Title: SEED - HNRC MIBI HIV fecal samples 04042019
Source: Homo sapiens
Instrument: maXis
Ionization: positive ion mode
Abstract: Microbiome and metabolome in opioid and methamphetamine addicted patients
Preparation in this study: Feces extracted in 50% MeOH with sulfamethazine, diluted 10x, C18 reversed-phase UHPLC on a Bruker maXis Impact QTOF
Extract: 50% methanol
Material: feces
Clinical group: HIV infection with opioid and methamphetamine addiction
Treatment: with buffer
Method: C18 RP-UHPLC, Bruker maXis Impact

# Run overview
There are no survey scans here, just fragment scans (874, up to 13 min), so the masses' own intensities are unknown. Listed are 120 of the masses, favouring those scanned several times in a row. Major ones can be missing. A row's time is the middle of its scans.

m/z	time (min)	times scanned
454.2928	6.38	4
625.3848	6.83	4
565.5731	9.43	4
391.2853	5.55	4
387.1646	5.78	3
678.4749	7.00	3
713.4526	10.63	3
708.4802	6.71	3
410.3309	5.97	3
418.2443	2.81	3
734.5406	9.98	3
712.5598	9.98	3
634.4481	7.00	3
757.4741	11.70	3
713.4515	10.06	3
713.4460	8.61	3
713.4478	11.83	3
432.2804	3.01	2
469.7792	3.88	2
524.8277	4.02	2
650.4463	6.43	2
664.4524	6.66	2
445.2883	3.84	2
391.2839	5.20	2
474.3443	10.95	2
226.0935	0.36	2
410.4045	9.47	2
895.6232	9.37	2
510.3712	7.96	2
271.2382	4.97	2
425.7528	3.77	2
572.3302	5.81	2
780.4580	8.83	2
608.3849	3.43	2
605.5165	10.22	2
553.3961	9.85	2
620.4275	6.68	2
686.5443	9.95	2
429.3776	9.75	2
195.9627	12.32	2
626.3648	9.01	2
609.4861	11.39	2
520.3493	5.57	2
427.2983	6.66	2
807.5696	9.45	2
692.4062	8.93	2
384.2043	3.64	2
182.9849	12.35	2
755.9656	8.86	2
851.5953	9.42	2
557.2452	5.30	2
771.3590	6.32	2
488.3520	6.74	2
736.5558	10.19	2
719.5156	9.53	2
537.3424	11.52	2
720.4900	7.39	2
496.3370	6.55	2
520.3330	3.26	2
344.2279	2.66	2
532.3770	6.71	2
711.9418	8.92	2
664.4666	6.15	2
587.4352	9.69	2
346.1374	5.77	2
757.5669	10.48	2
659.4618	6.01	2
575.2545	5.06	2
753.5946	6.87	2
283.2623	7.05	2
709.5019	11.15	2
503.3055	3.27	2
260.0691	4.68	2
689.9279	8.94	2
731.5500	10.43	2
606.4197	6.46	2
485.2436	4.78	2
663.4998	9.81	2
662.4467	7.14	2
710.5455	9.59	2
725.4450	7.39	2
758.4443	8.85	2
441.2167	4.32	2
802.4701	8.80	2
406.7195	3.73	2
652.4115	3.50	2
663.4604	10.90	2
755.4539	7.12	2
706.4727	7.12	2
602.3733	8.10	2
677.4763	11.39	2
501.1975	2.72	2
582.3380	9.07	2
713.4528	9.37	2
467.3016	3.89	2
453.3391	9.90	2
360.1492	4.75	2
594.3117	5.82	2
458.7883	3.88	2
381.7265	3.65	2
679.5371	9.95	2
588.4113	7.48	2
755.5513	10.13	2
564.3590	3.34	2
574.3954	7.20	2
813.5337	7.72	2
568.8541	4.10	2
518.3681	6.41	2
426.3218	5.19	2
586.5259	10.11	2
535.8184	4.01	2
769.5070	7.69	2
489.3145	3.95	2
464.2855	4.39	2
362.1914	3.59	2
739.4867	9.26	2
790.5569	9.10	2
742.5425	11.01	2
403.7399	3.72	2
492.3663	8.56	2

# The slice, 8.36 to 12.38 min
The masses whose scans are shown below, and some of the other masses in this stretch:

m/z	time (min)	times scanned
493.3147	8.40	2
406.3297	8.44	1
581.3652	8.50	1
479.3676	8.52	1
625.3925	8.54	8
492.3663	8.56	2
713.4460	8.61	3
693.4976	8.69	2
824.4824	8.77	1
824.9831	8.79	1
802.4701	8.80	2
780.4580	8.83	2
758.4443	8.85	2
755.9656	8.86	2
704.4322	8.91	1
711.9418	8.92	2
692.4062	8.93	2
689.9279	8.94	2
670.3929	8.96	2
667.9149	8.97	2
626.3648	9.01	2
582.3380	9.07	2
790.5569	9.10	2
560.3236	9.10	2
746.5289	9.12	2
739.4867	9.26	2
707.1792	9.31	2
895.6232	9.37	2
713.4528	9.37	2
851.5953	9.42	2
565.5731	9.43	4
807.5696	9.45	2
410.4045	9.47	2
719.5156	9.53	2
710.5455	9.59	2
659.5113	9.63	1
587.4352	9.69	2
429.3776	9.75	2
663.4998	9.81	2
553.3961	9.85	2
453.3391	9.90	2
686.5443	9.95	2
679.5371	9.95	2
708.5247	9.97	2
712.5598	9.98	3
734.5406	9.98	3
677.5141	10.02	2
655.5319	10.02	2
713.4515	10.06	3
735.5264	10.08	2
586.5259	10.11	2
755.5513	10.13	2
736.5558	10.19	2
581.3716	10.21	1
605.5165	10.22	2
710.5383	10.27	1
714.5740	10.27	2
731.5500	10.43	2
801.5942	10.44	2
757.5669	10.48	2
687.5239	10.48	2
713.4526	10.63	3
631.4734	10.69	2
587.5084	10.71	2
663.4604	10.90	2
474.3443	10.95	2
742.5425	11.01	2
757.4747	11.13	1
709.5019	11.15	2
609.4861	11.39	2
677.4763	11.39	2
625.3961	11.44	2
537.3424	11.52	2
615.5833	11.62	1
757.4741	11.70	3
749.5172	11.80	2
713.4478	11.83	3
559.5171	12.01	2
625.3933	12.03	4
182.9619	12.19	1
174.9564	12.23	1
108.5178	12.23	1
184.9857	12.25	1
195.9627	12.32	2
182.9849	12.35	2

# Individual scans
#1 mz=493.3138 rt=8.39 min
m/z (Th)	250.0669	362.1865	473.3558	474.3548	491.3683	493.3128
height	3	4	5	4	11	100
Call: The ion is C26H46NaO7+. Another ion of the same compound would help confirm this.

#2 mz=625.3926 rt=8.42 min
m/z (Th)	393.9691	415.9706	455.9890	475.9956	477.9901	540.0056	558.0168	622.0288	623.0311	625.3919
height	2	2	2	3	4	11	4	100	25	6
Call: Tentative composition C32H58NaO10+. Another ion of the same compound would help confirm this. Much of the strong signal is not assigned to this ion.

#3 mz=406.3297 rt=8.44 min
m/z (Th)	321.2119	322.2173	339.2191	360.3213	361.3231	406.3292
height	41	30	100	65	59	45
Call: Tentative composition C25H44NO3+. This scan alone may not settle the call.

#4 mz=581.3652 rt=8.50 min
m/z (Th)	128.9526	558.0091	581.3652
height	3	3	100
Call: Tentative composition C30H54NaO9+. Another ion of the same compound would help confirm this.

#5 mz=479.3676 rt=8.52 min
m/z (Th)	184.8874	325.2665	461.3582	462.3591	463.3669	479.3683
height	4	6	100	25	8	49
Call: Mass differences fit H2O to 461.3582. Ranked ion formulas (unconfirmed): C24H51N2O7+, score 0.22. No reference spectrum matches.

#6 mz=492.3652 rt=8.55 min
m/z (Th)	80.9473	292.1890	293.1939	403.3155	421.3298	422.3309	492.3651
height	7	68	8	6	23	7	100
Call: Likely formula C27H51NO5 ([M+Na]+, ion C27H51NNaO5+). Estimated probability 0.78. Class: Carboxylic acids and derivatives.
Annotated peaks: 292.1890: C15H27NNaO3+ | 421.3298: C24H46NaO4+ (loss of C3H5NO) | 492.3651: precursor

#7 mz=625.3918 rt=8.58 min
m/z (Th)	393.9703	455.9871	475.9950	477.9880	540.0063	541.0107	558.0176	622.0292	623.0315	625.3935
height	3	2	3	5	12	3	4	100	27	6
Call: Tentative composition C34H57O10+. This spectrum alone may not be enough to confirm it. Much of the strong signal is not assigned to this ion.

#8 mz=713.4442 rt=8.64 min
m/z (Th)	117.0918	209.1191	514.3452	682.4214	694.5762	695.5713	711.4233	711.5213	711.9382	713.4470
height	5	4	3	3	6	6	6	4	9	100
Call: Tentative composition C36H66NaO12+. Another ion of the same compound would help confirm this.

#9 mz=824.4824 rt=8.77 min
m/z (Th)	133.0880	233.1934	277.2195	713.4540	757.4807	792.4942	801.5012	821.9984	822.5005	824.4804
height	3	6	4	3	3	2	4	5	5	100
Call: Formula: undetermined. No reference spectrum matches.

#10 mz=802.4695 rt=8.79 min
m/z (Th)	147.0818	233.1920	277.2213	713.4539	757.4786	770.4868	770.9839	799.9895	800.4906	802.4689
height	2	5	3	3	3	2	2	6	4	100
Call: Formula: undetermined. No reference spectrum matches.

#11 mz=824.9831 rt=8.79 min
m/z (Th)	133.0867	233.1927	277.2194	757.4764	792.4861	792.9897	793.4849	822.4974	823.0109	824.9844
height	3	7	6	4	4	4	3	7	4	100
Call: By mass alone: 133.0867 C6H13O3+. Commonly read as 133.0867 (polyethylene glycol unit), though other structures fit. Formula: undetermined. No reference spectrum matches.

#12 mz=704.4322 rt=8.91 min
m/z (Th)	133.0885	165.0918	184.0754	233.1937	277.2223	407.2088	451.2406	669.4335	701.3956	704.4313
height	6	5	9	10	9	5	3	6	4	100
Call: By mass alone: 165.0918 C10H13O2+. Formula: undetermined. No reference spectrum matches.

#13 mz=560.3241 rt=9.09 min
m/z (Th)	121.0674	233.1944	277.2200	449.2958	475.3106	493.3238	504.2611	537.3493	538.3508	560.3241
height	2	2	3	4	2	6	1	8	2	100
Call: Mass differences fit C4H8 to 504.2611. Formula: undetermined. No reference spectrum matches.

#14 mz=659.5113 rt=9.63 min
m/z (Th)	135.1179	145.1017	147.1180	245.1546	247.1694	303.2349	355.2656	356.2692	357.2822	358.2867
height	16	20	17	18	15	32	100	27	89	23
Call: By mass alone: 145.1017 C11H13+. Formula: undetermined. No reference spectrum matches.

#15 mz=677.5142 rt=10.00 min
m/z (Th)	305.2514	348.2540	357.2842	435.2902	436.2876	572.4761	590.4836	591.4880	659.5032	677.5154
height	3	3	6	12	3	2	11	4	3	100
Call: Tentative composition C42H70NaO5+. Another ion of the same compound would help confirm this.

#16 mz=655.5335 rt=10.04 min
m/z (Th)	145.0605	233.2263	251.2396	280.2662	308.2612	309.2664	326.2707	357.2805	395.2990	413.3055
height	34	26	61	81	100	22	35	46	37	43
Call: By mass alone: 145.0605 C5H9N2O3+. Formula: undetermined. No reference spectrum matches.

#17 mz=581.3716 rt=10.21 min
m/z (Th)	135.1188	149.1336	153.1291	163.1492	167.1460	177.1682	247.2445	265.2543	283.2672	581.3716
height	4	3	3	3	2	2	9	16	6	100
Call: Tentative composition C32H53O9+. This scan alone may not settle the call.

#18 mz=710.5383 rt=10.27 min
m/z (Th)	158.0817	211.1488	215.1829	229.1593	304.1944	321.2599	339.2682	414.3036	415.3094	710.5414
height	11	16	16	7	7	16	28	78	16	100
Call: By mass alone: 158.0817 C7H12NO3+. Formula: undetermined. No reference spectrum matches.

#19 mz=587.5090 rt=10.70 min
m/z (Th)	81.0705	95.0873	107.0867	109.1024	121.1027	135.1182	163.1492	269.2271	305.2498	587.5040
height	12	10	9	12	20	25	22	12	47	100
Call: By mass alone: 81.0705 C6H9+. Formula: undetermined. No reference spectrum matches.

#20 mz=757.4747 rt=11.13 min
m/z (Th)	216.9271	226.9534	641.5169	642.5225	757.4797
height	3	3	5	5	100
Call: Tentative composition C39H70N2O10P+. This scan alone may not settle the call.

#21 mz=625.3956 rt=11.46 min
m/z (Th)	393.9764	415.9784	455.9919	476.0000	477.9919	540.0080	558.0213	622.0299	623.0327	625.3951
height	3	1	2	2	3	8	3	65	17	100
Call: Tentative composition C32H58NaO10+. Another ion of the same compound would help confirm this.

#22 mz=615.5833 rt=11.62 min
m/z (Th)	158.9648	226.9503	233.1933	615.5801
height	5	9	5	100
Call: Reads as inorganic or metal-containing ion. This scan alone may not settle the call. Estimated probability 0.78.

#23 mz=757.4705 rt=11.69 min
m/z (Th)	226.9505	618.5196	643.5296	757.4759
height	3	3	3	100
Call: Tentative composition C38H70NaO13+. Another ion of the same compound would help confirm this.

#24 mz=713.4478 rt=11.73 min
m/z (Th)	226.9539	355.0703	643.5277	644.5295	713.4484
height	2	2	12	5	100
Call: Tentative composition C36H66NaO12+. Another ion of the same compound would help confirm this.

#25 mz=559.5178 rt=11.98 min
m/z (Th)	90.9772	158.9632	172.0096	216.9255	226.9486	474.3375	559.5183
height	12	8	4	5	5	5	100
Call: Reads as inorganic or metal-containing ion. Estimated probability 0.80.

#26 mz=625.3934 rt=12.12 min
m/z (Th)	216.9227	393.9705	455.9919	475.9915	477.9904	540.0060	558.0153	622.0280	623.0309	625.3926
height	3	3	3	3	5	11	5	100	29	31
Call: The ion is C32H58NaO10+. Another ion of the same compound would help confirm this. Much of the strong signal is not assigned to this ion.

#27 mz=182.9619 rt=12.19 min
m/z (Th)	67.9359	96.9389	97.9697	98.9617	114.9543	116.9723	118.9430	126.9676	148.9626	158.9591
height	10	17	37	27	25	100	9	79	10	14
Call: Reads as inorganic or metal-containing ion. Estimated probability 0.80.

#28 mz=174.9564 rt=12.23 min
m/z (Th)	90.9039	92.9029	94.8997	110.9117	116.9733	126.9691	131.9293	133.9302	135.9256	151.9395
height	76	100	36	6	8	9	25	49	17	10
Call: Reads as inorganic or metal-containing ion. Estimated probability 0.80.

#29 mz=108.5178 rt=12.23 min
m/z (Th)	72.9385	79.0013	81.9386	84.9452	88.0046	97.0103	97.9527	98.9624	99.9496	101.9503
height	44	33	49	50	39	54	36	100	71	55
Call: Reads as inorganic or metal-containing ion. Estimated probability 0.80.

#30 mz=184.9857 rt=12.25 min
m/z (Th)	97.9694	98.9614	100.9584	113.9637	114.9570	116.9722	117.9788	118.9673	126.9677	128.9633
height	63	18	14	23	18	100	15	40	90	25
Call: Reads as inorganic or metal-containing ion. Estimated probability 0.80.

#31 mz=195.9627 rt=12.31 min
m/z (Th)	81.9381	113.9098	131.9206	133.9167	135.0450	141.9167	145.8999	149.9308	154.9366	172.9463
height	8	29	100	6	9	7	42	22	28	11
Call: Reads as inorganic or metal-containing ion. Estimated probability 0.80.

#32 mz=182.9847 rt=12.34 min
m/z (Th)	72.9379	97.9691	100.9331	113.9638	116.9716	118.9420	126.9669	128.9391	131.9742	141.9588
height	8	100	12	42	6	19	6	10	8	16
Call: Reads as inorganic or metal-containing ion. Estimated probability 0.80.

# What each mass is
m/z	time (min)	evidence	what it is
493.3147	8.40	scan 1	probably C26H46NaO7+
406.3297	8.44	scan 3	tentatively C25H44NO3+
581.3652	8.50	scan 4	tentatively C30H54NaO9+
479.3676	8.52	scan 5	unassigned
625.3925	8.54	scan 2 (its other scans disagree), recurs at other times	tentatively C32H58NaO10+ (the spectrum may be mixed) (perhaps background, or a peak's tail)
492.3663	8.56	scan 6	probably C27H51NO5 [M+Na]+
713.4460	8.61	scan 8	tentatively C36H66NaO12+
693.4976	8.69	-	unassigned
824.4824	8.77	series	probably an ethoxylated polymer, one of a series with steps of C2H4O
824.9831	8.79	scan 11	unassigned
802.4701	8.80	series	probably an ethoxylated polymer, one of a series with steps of C2H4O
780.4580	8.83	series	probably an ethoxylated polymer, one of a series with steps of C2H4O
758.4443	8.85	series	probably an ethoxylated polymer, one of a series with steps of C2H4O
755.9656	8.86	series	probably an ethoxylated polymer, one of a series with steps of C2H4O
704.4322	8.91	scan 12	unassigned
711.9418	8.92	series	probably an ethoxylated polymer, one of a series with steps of C2H4O
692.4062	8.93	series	probably an ethoxylated polymer, one of a series with steps of C2H4O
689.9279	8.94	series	probably an ethoxylated polymer, one of a series with steps of C2H4O
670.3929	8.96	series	probably an ethoxylated polymer, one of a series with steps of C2H4O
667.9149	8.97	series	probably an ethoxylated polymer, one of a series with steps of C2H4O
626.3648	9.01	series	probably an ethoxylated polymer, one of a series with steps of C2H4O
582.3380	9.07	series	probably an ethoxylated polymer, one of a series with steps of C2H4O
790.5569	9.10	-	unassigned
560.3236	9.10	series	probably an ethoxylated polymer, one of a series with steps of C2H4O
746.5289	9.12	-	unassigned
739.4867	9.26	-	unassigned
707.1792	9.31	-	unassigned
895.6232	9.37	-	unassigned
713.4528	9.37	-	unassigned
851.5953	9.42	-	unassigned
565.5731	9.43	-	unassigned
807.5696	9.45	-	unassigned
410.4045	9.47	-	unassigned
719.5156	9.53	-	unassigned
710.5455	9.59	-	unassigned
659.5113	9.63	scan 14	unassigned
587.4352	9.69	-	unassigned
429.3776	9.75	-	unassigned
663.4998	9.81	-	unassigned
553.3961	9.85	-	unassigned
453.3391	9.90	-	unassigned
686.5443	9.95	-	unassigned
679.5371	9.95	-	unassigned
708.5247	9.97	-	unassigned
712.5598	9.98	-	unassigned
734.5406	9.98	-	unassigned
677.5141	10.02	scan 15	tentatively C42H70NaO5+
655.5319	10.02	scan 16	unassigned
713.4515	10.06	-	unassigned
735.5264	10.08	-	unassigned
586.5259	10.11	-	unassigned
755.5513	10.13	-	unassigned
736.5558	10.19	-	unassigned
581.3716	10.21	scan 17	tentatively C32H53O9+
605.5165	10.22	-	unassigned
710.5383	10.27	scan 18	unassigned
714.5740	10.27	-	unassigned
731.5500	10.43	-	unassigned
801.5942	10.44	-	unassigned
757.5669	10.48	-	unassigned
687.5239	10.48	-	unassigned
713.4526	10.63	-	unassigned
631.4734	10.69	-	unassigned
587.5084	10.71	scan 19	unassigned
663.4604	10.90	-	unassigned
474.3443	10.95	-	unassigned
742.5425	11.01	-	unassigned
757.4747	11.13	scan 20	tentatively C39H70N2O10P+
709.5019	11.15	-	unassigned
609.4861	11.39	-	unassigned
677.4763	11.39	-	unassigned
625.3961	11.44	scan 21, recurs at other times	tentatively C32H58NaO10+ (perhaps background, or a peak's tail)
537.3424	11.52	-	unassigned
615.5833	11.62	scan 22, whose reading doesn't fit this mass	unassigned
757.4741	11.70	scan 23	tentatively C38H70NaO13+
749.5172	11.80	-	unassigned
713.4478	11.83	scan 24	tentatively C36H66NaO12+
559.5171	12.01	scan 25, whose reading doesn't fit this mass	unassigned
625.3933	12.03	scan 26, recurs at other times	probably C32H58NaO10+ (the spectrum may be mixed) (perhaps background, or a peak's tail)
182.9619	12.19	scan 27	probably an inorganic or metal-containing ion
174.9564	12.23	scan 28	probably an inorganic or metal-containing ion
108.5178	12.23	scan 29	probably an inorganic or metal-containing ion
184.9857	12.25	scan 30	probably an inorganic or metal-containing ion
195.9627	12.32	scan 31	probably an inorganic or metal-containing ion
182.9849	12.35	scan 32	probably an inorganic or metal-containing ion